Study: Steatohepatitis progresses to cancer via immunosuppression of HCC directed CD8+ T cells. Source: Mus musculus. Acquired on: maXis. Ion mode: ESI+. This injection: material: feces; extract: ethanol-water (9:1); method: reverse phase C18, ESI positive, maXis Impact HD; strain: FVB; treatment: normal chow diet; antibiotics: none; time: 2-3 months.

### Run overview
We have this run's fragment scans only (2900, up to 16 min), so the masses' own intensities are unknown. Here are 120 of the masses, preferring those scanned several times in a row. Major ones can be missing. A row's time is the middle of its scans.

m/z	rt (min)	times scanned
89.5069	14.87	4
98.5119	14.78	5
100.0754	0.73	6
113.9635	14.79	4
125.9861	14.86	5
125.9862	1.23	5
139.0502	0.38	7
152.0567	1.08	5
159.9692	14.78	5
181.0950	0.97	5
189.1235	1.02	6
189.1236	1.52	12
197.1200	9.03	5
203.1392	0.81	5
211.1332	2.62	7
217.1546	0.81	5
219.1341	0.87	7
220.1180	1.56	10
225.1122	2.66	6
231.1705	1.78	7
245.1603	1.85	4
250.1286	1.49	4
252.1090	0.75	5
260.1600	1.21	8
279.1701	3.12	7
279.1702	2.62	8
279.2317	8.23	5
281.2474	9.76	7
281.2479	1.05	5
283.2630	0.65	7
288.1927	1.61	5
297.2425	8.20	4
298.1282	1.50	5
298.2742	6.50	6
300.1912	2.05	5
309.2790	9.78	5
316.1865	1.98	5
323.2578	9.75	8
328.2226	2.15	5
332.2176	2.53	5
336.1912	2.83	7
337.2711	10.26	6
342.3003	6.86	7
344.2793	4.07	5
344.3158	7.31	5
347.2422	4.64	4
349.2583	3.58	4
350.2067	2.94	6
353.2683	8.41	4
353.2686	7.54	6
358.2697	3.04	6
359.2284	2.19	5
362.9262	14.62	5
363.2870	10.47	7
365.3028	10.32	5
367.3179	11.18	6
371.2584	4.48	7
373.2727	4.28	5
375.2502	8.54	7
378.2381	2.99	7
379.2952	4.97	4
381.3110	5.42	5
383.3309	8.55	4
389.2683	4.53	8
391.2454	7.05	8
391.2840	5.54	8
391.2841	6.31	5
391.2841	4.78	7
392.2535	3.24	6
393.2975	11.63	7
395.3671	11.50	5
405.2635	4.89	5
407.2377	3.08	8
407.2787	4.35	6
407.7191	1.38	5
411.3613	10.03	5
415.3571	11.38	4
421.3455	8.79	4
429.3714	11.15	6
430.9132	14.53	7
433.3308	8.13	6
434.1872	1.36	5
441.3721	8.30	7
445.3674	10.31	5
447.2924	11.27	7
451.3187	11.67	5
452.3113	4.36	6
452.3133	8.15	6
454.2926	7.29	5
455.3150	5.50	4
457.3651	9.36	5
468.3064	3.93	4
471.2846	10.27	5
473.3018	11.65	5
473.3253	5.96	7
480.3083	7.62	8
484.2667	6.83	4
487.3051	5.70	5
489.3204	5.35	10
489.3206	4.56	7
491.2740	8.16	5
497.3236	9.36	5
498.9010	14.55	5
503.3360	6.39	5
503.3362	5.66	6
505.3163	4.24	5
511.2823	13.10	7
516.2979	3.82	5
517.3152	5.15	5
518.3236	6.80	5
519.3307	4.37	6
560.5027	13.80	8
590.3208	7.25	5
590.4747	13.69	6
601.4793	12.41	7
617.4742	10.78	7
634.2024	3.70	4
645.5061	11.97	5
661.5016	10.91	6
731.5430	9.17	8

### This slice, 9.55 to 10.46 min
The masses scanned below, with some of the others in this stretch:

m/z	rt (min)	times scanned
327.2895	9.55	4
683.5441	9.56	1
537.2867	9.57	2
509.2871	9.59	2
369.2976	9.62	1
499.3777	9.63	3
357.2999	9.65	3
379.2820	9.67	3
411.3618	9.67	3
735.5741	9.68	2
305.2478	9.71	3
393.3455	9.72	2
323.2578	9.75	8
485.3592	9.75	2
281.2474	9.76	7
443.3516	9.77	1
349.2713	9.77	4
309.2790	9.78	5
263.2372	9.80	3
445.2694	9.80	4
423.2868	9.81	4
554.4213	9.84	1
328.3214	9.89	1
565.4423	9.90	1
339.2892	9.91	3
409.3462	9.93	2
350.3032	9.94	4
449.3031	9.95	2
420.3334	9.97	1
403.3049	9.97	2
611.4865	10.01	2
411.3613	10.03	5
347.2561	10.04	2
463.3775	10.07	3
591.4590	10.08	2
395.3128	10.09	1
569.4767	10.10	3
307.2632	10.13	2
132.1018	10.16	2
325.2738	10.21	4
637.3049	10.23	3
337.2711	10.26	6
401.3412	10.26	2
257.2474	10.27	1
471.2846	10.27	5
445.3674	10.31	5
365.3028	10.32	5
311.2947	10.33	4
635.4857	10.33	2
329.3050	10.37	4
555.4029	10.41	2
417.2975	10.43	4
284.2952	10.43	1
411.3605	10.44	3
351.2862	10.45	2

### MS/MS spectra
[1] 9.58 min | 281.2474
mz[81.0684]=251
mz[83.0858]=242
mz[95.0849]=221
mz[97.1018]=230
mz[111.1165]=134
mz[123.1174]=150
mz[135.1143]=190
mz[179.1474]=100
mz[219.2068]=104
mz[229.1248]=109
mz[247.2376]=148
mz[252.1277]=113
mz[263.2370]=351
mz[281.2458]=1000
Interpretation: Fragments: 263.2370 C18H31O+, 83.0858 C6H11+. Ion formula C18H33O2+; adduct and structure open.

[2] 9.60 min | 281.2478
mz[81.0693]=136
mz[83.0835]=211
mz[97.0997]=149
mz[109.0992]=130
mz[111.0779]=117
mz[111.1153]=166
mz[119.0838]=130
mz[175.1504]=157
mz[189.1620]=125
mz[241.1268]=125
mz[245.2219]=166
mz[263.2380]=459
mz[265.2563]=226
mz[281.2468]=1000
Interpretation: Precursor loses H2O to 263.2380. Small ions: 81.0693 C6H9+.

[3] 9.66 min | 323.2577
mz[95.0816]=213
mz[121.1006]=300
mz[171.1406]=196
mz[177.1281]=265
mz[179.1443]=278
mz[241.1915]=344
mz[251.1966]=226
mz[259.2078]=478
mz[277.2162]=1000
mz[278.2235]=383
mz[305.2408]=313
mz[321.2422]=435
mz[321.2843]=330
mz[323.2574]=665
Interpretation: Fragments: 277.2162 C18H29O2+, 121.1006 C9H13+. Ion C20H35O3+, likely [M+H]+ of C20H34O3; structure open. Some main peaks are unassigned, so the spectrum may be mixed.

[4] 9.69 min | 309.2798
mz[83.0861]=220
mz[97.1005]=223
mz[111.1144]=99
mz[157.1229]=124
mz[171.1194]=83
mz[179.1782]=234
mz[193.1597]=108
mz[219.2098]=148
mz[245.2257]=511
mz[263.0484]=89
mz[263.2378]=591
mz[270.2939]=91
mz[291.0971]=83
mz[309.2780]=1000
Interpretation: A weak lead: FA 18:2 ethyl ester, C20H36O2, [M+H]+. Confidence 0.58.

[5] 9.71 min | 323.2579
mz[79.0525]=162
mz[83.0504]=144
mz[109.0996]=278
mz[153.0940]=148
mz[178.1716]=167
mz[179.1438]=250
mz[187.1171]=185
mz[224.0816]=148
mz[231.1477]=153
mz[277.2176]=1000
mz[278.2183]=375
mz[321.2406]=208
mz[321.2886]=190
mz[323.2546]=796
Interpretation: Not annotated.

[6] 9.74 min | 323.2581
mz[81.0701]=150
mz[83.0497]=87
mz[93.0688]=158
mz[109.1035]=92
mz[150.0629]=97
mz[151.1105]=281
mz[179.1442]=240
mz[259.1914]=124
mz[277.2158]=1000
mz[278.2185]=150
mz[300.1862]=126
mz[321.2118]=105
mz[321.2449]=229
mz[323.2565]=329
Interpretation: Ion formula C20H35O3+; adduct and structure open.

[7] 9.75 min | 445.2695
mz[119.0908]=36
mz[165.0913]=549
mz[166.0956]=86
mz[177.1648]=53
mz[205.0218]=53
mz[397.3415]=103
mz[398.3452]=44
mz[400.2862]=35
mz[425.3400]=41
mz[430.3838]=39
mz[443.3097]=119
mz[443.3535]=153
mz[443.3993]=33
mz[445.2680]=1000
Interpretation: Ion formula probably C25H37N2O5+. Confidence 0.57.

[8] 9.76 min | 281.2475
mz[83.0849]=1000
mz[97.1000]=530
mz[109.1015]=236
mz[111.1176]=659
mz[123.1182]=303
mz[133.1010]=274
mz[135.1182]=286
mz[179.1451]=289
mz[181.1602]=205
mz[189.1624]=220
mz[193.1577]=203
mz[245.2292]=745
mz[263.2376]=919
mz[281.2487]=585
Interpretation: Ion formula C18H33O2+; adduct and structure open. This scan alone may not settle the call. Confidence 0.98.

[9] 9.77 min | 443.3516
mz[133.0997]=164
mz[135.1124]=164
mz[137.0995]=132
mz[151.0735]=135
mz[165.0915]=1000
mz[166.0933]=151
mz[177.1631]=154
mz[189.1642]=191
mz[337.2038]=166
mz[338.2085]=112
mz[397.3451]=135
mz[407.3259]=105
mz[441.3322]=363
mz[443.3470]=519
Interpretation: Precursor loses CH2O2 to 397.3451. Small ions: 165.0915 C10H13O2+, 135.1124 C5H15N2O2+.

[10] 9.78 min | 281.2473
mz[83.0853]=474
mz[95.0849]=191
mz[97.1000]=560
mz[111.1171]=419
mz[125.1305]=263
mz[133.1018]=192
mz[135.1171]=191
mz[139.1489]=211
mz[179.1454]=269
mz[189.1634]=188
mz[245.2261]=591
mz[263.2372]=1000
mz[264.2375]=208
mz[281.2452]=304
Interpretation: Fragments: 263.2372 C18H31O+, 245.2261 C18H29+, 139.1489 C10H19+, 133.1018 C10H13+, 111.1171 C8H15+, 83.0853 C6H11+. Ion formula C18H33O2+; adduct and structure open. Confidence 1.00.

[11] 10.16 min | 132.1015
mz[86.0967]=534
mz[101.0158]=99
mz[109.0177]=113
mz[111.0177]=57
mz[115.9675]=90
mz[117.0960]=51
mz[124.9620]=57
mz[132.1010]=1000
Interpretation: Ion C6H14NO2+, likely [M+H]+ of C6H13NO2; structure open. Confidence 0.95.
Structure candidates for C6H13NO2 [M+H]+, most likely first: 0.08 Leucine, CC(C)CC(N)C(=O)O; 0.05 Isoleucine, CCC(C)C(N)C(=O)O; 0.87 other

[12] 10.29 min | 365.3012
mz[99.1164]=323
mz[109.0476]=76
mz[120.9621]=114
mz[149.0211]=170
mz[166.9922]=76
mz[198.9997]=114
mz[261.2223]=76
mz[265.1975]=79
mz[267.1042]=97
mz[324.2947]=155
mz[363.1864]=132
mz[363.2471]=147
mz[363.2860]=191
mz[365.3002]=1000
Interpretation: Small ions: 99.1164 C7H15+.

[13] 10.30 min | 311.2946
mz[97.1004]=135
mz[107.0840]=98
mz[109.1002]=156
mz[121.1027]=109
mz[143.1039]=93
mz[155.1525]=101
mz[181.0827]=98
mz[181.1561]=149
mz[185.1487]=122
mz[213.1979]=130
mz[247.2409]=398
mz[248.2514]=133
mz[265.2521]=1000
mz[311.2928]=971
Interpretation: Ion C20H39O2+, likely [M+H]+ of C20H38O2; structure open. Confidence 0.81.

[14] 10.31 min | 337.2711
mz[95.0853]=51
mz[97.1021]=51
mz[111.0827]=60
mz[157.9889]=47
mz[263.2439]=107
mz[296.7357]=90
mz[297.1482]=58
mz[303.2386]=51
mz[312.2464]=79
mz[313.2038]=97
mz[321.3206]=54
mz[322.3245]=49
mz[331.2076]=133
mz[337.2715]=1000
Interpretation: Small ions: 95.0853 C7H11+.

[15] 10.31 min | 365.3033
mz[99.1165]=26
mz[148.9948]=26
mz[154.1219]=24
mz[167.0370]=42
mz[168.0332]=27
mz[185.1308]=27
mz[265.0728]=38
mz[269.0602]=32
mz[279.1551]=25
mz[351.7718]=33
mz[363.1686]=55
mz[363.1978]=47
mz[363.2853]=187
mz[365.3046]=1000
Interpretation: Ion formula probably C21H42NaO3+. This scan alone may not settle the call.

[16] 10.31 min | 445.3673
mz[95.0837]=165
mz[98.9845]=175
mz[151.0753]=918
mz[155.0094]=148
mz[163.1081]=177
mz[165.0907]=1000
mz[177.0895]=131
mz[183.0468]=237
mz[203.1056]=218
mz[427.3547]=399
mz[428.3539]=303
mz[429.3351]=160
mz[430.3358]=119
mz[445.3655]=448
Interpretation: Ion formula C29H49O3+; adduct and structure open. This scan alone may not settle the call. Confidence 0.92.

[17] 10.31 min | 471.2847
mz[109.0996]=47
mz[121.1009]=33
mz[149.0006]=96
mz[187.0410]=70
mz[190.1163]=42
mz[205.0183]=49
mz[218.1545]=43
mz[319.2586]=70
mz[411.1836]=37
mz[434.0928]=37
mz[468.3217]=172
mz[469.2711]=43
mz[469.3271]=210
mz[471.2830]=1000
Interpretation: Ion formula probably C23H45NaO6P+. This ion alone may not settle the call.

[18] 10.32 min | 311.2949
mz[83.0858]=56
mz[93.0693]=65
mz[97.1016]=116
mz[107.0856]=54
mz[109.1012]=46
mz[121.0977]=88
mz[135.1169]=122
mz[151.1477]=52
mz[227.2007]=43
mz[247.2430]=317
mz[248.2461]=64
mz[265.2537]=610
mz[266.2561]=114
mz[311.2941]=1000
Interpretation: Ion C20H39O2+, likely [M+H]+ of C20H38O2; structure open. Confidence 0.94.

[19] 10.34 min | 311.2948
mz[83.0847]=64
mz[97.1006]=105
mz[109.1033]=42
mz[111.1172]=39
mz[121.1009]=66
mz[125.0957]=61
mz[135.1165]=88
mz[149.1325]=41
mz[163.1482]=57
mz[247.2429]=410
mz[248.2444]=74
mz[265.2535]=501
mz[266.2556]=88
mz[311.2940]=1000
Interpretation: Ion C20H39O2+, likely [M+H]+ of C20H38O2; structure open. Confidence 0.96.

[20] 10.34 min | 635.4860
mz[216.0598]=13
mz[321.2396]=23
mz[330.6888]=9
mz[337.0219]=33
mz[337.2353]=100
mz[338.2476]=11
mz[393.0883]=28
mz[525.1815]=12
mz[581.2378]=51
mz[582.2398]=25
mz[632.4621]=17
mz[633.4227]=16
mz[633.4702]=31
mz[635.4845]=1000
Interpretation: Ion formula probably C36H68NaO7+.

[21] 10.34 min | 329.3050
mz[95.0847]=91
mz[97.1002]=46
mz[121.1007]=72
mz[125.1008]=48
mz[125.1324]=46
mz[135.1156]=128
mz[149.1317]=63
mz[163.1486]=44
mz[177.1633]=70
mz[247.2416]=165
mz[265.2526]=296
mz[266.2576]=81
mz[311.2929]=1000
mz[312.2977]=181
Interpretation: Ion C20H41O3+, likely [M+H]+ of C20H40O3; structure open.

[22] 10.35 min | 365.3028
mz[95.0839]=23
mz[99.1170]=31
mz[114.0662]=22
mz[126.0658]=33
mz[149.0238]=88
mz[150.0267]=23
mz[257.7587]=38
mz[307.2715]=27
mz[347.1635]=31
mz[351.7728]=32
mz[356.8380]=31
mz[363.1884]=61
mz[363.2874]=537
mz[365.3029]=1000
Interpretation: Ion formula probably C21H42NaO3+.

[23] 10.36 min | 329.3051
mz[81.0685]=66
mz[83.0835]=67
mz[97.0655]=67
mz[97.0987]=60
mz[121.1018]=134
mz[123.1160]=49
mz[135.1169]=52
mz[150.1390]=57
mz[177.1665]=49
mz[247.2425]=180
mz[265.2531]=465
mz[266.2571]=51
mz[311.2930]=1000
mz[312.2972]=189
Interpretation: Fragments: 311.2930 C20H39O2+, 265.2531 C18H33O+, 247.2425 C18H31+, 135.1169 C10H15+, 121.1018 C9H13+, 97.0655 C6H9O+. Ion C20H41O3+, likely [M+H]+ of C20H40O3; structure open. Confidence 0.97.
Structure candidates for C20H40O3 [M+H]+, most likely first: 0.09 ethyl 12-hydroxyoctadecanoate, CCCCCCC(O)CCCCCCCCCCC(=O)OCC; 0.07 ethyl 10-hydroxyoctadecanoate, CCCCCCCCC(O)CCCCCCCCC(=O)OCC; 0.06 ethyl 9-hydroxyoctadecanoate, CCCCCCCCCC(O)CCCCCCCC(=O)OCC; 0.78 other

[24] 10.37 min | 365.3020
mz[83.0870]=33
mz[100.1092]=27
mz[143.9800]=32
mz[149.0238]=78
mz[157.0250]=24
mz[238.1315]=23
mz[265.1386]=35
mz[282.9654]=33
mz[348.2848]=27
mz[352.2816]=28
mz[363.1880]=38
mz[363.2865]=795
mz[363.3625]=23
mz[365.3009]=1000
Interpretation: Ion formula C21H42NaO3+; adduct and structure open. This ion alone may not settle the call.

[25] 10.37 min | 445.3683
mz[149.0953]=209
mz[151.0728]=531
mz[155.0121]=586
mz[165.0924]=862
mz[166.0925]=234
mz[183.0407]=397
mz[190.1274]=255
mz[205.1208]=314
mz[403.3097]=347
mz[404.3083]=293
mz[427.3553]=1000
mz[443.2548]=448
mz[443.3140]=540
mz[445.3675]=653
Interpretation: Ion formula probably C29H49O3+. Some main peaks are unassigned, so the spectrum may be mixed.

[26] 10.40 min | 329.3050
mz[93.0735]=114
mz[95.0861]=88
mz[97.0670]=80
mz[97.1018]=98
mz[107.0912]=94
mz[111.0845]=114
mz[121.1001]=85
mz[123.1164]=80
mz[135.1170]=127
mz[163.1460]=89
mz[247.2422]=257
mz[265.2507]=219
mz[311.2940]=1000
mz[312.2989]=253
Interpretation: Ion formula C20H41O3+; adduct and structure open. This scan alone may not settle the call. Confidence 0.97.

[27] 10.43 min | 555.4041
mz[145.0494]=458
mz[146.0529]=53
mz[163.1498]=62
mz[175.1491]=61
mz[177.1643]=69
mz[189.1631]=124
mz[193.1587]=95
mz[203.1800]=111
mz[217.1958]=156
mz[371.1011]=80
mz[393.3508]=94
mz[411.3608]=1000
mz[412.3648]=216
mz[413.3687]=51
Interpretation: Ion formula probably C35H55O5+. Confidence 0.55.

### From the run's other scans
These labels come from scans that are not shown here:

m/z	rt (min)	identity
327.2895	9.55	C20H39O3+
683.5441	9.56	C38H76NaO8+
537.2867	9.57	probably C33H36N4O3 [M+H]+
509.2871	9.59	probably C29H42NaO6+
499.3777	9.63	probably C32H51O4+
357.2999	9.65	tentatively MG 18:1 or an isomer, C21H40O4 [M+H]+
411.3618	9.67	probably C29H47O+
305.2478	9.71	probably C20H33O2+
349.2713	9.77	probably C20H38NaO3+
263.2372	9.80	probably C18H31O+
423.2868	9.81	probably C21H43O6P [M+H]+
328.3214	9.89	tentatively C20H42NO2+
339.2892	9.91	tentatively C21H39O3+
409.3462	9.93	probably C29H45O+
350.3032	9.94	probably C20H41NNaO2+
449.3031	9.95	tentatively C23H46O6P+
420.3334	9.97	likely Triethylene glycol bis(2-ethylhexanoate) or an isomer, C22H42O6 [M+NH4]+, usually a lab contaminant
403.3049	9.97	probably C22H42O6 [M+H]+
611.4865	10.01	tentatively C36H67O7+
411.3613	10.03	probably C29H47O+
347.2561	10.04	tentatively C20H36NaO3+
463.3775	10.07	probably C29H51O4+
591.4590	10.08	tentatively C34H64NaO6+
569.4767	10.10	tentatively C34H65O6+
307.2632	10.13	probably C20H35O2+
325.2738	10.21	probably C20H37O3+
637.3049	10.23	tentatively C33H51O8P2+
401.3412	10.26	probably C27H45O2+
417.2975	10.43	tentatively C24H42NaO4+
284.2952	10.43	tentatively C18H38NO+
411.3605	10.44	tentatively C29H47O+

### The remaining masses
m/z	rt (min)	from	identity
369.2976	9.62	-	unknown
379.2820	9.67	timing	probably [M+Na]+ of the molecule that gives 357.2999 (tentatively MG 18:1 or an isomer)
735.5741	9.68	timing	probably [2M+Na]+ of the molecule that gives 357.2999 (tentatively MG 18:1 or an isomer)
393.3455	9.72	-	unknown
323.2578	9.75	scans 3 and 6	probably C20H34O3 [M+H]+ (the spectrum may be mixed)
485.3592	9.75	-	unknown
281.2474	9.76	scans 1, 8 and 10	probably C18H33O2+
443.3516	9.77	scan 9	unknown
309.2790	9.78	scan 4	tentatively FA 18:2 ethyl ester, C20H36O2 [M+H]+
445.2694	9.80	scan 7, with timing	tentatively C25H37N2O5+, though it may just be [M+Na]+ of the molecule that gives 423.2868 (C21H43O6P)
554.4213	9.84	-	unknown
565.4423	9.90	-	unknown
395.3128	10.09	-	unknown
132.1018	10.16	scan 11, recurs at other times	probably C6H13NO2 [M+H]+ (perhaps background, or a peak's tail)
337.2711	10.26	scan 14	unknown
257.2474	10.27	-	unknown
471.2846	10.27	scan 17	tentatively C23H45NaO6P+
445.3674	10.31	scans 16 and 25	probably C29H49O3+
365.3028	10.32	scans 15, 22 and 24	tentatively C21H42NaO3+
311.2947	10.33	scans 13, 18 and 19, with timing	probably [M+H-H2O]+ of the molecule that gives 329.3050 (C20H40O3)
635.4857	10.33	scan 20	tentatively C36H68NaO7+
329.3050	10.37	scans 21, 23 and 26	probably C20H40O3 [M+H]+
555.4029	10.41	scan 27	tentatively C35H55O5+
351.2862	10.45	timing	probably [M+Na]+ of the molecule that gives 329.3050 (C20H40O3)

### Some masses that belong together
- At 9.65 min, 3 masses probably come from one molecule, tentatively MG 18:1 or an isomer (C21H40O4): 357.2999 [M+H]+, 379.2820 [M+Na]+ and 735.5741 [2M+Na]+.
- At 10.37 min, 3 masses probably come from one molecule, C20H40O3: 329.3050 [M+H]+, 351.2862 [M+Na]+ and 311.2947 [M+H-H2O]+.